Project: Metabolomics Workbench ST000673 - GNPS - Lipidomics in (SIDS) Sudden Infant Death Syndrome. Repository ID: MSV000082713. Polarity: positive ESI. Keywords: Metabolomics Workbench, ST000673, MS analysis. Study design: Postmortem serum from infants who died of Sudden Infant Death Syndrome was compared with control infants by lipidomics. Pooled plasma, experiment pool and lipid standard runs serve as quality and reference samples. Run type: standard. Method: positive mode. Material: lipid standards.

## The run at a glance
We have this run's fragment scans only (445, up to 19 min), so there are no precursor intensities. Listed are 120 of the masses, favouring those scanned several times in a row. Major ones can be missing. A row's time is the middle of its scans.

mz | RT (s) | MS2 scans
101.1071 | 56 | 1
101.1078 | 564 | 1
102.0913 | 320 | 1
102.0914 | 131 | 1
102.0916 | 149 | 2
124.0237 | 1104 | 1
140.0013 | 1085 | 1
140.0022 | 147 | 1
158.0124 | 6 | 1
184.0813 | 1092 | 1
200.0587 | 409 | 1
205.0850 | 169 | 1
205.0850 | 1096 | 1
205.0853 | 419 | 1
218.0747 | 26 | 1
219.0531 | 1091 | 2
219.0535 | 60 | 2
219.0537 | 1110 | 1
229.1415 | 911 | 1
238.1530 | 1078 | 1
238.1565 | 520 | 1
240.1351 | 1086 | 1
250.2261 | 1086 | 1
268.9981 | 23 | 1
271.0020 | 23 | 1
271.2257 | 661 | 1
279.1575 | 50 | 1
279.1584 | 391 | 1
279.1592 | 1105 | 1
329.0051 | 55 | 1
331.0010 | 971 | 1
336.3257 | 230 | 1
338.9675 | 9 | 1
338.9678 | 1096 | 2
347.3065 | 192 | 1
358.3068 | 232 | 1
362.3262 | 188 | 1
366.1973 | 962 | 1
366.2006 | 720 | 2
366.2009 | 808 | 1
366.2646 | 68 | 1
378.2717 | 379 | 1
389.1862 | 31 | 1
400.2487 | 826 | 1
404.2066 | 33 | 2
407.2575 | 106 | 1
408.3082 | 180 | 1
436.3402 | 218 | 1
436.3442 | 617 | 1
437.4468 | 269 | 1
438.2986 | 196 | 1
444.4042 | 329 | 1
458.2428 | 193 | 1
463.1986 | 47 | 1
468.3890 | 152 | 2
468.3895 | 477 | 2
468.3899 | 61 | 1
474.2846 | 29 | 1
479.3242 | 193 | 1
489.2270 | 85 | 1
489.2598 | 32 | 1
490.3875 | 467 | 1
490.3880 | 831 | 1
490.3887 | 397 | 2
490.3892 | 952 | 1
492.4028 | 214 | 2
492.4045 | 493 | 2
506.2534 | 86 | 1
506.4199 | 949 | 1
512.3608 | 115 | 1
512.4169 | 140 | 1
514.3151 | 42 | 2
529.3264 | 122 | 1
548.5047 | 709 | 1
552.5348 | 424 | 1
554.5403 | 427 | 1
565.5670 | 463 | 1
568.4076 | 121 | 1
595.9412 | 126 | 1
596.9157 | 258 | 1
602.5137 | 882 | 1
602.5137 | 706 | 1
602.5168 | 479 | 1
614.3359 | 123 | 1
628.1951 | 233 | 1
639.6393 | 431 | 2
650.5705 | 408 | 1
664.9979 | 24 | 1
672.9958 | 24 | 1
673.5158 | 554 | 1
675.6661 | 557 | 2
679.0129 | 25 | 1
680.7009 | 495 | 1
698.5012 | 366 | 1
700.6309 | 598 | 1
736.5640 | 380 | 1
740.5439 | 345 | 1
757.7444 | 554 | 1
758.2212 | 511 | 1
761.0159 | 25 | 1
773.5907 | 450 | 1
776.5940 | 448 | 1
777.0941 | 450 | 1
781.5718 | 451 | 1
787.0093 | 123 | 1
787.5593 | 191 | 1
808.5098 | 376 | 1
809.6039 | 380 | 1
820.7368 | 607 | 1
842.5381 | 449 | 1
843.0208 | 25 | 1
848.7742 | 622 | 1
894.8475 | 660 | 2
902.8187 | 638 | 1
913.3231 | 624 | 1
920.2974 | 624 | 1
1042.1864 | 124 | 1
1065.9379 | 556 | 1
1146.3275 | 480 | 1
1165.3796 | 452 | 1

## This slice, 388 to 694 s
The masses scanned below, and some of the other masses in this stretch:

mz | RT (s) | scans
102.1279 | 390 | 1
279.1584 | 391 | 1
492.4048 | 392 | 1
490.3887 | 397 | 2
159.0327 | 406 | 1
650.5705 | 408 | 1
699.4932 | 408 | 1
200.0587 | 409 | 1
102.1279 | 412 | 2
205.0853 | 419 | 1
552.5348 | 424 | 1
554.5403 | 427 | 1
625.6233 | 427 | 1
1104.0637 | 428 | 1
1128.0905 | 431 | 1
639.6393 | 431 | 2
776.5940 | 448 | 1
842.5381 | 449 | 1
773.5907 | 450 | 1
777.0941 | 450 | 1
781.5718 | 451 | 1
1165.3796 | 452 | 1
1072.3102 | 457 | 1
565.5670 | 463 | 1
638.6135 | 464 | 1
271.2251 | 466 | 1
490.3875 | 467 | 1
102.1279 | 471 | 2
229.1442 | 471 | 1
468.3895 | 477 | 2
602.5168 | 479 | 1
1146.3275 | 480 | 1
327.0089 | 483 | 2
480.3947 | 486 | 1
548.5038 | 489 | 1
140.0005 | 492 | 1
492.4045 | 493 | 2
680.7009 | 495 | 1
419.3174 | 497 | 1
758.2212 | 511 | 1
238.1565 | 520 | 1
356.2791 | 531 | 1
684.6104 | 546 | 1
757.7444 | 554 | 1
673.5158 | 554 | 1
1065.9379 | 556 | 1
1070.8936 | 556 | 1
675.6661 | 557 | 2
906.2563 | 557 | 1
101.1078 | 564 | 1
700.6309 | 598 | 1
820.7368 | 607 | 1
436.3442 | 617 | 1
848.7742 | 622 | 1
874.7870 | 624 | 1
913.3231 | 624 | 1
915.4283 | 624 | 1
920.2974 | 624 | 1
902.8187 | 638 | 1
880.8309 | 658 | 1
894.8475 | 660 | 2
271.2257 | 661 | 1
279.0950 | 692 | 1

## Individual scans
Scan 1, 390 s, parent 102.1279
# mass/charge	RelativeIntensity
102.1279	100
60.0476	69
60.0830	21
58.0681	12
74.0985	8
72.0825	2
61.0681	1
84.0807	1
Tentative composition C6H16N+.

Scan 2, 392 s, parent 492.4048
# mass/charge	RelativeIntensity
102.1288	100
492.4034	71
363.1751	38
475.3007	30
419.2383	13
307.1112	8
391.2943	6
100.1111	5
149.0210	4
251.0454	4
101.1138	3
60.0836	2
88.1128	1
Tentative composition C30H54NO4+. The call may need more than this one scan.

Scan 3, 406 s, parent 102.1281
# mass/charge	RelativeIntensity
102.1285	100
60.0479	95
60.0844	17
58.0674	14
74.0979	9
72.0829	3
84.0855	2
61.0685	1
Tentative composition C6H16N+. Much of the strong signal is not assigned to this ion.

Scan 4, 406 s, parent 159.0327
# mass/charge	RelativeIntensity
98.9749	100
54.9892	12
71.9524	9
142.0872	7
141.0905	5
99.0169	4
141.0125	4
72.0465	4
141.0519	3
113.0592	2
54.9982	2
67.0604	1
Likely inorganic or metal-containing ion.

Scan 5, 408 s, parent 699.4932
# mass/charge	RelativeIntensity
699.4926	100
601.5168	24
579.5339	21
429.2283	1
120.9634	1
Fragments: 601.5168 C37H70NaO4+, 579.5339 C35H72NaO4+. Ion C37H73NaO8P+, likely [M+Na]+ of C37H73O8P; structure open. Likely class: Glycerophospholipids.

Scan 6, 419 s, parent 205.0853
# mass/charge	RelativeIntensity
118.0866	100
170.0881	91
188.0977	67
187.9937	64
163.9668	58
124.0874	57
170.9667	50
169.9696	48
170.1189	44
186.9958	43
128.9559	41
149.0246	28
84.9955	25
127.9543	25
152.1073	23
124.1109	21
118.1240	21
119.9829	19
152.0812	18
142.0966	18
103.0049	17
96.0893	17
Small ions: 152.0812 C7H10N3O+.

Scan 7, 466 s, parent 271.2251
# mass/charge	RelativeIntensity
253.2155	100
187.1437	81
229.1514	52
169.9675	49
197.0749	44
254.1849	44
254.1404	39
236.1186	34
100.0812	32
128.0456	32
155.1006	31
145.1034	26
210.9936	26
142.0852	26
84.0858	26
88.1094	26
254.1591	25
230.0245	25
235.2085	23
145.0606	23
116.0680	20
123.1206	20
Precursor loses H2O to 253.2155.

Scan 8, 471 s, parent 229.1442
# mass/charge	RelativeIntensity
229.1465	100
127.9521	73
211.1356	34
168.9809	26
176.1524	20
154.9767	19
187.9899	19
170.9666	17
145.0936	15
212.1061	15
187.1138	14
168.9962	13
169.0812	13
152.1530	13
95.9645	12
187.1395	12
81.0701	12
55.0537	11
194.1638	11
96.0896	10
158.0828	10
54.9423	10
Small ions: 81.0701 C6H9+, 55.0537 C4H7+.

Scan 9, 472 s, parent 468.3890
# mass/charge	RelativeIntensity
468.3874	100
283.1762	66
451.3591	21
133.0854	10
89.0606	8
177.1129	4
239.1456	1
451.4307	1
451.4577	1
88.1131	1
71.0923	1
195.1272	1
Tentatively Hexaethylene glycol monododecyl ether, CCCCCCCCCCCCOCCOCCOCCOCCOCCOCCO or a related isomer (C24H50O7, [M+NH4]+).
Chance of each structure for C24H50O7 [M+NH4]+: Hexaethylene glycol monododecyl ether, CCCCCCCCCCCCOCCOCCOCCOCCOCCOCCO 0.29; CCCCCCCCCCC(C)OCCOCCOCCOCCOCCOCCO (in silico) 0.04; CCCCCCCC(CCCC)OCCOCCOCCOCCOCCOCCO 0.03; something else 0.64

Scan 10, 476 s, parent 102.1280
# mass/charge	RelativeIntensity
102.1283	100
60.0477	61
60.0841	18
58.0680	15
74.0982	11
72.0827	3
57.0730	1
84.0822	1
Tentative composition C6H16N+.

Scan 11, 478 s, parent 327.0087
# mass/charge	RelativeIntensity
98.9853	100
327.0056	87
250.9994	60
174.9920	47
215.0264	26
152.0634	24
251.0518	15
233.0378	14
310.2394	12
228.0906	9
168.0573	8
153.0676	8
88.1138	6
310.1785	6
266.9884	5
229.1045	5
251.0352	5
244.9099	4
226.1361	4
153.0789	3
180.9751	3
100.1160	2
Ion C9H19Cl3O4P+, likely [M+H]+ of C9H18Cl3O4P; structure open.

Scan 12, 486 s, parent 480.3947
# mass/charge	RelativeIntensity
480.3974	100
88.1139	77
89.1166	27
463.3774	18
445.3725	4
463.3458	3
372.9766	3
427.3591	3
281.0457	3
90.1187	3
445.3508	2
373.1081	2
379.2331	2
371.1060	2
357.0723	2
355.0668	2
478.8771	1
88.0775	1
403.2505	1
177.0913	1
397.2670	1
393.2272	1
Tentative composition C29H52NO4+. What was isolated is the M+2 isotope of that ion.

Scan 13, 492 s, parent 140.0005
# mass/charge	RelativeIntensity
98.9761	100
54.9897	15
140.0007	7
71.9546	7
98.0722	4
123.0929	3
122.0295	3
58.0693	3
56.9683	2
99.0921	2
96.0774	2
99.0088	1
Likely inorganic or metal-containing ion.

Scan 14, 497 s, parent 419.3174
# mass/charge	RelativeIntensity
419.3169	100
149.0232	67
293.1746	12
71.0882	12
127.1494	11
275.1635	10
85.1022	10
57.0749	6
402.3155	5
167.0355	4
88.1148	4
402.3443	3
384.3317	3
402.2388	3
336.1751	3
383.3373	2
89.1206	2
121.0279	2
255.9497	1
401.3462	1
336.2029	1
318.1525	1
Tentative composition C26H43O4+. The call may need more than this one scan.
Chance of each structure for C26H42O4 [M+H]+: Diisononyl phthalate, CC(C)CCCCCCOC(=O)c1ccccc1C(=O)OCCCCCCC(C)C 0.21; Bis(3,5,5-trimethylhexyl) phthalate, CC(CCOC(=O)c1ccccc1C(=O)OCCC(C)CC(C)(C)C)CC(C)(C)C 0.05; something else 0.74

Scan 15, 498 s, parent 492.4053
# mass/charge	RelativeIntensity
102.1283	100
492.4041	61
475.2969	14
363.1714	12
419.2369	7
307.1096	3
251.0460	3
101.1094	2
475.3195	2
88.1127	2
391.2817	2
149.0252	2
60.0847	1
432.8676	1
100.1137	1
Tentative composition C30H54NO4+. The call may need more than this one scan.

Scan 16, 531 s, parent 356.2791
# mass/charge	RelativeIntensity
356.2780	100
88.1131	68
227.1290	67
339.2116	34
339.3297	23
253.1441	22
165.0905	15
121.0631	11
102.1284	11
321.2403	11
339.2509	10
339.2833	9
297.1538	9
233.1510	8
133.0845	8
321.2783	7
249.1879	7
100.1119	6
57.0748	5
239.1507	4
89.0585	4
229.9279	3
Assigned product ions: 227.1290 C12H19O4+, 165.0905 C10H13O2+, 102.1284 C6H16N+, 100.1119 C6H14N+, 88.1131 C5H14N+. The ion is C20H38NO4+.

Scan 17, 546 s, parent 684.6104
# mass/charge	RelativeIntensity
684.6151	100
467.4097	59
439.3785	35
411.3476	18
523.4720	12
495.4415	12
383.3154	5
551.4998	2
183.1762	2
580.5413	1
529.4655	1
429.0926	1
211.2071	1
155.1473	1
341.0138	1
Assigned ions: 523.4720 C33H63O4+, 467.4097 C29H55O4+, 439.3785 C27H51O4+, 411.3476 C25H47O4+. Level 3: TG 38:0 | C41H78O6 | [M+NH4]+.

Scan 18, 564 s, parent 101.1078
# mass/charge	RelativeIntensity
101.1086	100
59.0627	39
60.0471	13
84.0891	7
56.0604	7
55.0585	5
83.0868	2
Tentative composition C5H13N2+. The call may need more than this one scan.

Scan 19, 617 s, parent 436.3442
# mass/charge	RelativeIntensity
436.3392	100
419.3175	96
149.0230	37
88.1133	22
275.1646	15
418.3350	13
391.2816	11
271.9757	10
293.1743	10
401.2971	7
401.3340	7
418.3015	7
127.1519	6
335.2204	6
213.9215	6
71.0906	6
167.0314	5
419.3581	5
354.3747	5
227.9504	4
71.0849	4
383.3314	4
Assigned product ions: 419.3175 C26H43O4+, 335.2204 C20H31O4+, 293.1743 C17H25O4+, 149.0230 C8H5O3+. Tentative composition C26H46NO4+.

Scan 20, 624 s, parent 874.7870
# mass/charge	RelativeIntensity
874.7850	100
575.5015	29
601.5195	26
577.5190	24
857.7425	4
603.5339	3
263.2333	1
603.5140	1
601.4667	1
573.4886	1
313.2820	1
Fragment formulas: 603.5339 C39H71O4+, 601.5195 C39H69O4+, 577.5190 C37H69O4+, 575.5015 C37H67O4+. triacylglycerol; TG 52:3; C55H100O6; [M+NH4]+. Sum composition; the individual chains are not resolved.

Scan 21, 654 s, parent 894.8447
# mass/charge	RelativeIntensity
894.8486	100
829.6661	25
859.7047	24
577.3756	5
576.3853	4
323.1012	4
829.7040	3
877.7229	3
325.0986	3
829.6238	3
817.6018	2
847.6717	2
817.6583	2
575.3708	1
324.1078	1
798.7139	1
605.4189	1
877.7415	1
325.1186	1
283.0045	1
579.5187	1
Tentative composition C56H112NO6+. This scan alone may not settle the call.

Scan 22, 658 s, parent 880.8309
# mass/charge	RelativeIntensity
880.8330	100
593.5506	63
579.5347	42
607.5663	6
Fragment formulas: 607.5663 C39H75O4+, 593.5506 C38H73O4+, 579.5347 C37H71O4+. Ion C55H110NO6+, likely [M+NH4]+ of C55H106O6; structure open.

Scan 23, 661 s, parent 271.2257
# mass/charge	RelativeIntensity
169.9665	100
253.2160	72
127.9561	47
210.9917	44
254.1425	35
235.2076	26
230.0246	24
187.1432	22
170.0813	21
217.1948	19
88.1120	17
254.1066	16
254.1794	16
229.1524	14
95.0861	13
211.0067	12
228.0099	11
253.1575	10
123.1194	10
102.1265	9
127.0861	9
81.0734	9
Precursor loses H2O to 253.2160, 3 H2O to 217.1948. Small ions: 95.0861 C7H11+.

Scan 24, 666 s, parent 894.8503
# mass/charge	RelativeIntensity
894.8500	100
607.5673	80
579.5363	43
Peaks explained: 607.5673 C39H75O4+, 579.5363 C37H71O4+. Ion C56H112NO6+, likely [M+NH4]+ of C56H108O6; structure open.

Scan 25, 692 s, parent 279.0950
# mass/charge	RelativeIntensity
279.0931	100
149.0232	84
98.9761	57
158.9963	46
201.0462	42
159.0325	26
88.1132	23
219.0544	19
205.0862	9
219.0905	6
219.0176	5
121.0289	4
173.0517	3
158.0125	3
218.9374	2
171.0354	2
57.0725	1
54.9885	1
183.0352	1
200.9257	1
The ion is C18H16OP+. Much of the strong signal is not assigned to this ion.

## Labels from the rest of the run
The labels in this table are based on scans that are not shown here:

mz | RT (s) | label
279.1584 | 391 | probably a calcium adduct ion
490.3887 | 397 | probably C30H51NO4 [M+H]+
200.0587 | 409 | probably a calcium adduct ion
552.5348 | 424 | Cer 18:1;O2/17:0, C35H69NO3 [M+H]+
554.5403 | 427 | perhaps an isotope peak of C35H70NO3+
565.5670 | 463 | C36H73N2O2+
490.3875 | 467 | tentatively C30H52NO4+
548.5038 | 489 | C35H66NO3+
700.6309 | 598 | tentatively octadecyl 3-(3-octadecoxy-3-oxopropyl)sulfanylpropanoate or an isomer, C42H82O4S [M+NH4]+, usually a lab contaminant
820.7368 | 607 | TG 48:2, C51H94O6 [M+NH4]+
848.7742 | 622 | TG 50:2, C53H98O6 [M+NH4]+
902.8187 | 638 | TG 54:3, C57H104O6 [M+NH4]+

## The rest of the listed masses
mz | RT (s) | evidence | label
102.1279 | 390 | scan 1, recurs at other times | tentatively C6H16N+ (perhaps background, or a peak's tail)
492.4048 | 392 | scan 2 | tentatively C30H54NO4+
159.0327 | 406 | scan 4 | probably an inorganic or metal-containing ion
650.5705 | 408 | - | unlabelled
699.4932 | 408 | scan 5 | probably C37H73O8P [M+Na]+
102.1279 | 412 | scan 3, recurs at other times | tentatively C6H16N+ (the spectrum may be mixed) (perhaps background, or a peak's tail)
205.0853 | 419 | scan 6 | unlabelled
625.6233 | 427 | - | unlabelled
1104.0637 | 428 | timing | probably [2M+H]+ of the molecule that gives 552.5348 (Cer 18:1;O2/17:0)
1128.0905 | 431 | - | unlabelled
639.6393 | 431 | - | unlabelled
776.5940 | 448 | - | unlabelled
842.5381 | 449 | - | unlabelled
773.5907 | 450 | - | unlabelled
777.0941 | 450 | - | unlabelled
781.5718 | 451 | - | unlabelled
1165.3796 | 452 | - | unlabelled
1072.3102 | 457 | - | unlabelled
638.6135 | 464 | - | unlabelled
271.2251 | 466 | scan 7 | unlabelled
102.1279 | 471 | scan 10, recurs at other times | tentatively C6H16N+ (perhaps background, or a peak's tail)
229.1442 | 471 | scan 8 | unlabelled
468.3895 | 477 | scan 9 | tentatively Hexaethylene glycol monododecyl ether or an isomer, C24H50O7 [M+NH4]+, usually a lab contaminant
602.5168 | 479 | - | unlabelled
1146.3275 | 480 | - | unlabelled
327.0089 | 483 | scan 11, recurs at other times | probably C9H18Cl3O4P [M+H]+ (perhaps background, or a peak's tail)
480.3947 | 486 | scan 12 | perhaps an isotope peak of C29H52NO4+
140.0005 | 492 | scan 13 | probably an inorganic or metal-containing ion
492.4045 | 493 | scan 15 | tentatively C30H54NO4+
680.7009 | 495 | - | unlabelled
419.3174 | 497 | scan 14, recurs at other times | tentatively C26H43O4+ (perhaps background, or a peak's tail)
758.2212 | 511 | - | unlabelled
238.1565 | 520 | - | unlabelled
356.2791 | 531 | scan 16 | C20H38NO4+
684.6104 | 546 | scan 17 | TG 38:0, C41H78O6 [M+NH4]+
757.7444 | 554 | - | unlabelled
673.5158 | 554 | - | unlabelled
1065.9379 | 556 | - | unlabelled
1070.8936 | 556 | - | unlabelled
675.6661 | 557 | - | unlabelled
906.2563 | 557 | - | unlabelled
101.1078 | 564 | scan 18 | tentatively C5H13N2+
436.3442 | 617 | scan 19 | tentatively C26H46NO4+
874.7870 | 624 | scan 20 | TG 52:3, C55H100O6 [M+NH4]+
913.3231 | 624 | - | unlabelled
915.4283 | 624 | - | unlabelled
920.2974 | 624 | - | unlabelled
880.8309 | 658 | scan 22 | probably C55H106O6 [M+NH4]+
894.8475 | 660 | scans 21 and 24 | probably C56H108O6 [M+NH4]+
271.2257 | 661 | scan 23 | unlabelled
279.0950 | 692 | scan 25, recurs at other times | probably C18H16OP+ (the spectrum may be mixed) (perhaps background, or a peak's tail)

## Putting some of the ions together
- At 424 s, 2 masses probably come from one molecule, Cer 18:1;O2/17:0 (C35H69NO3): 552.5348 [M+H]+ and 1104.0637 [2M+H]+.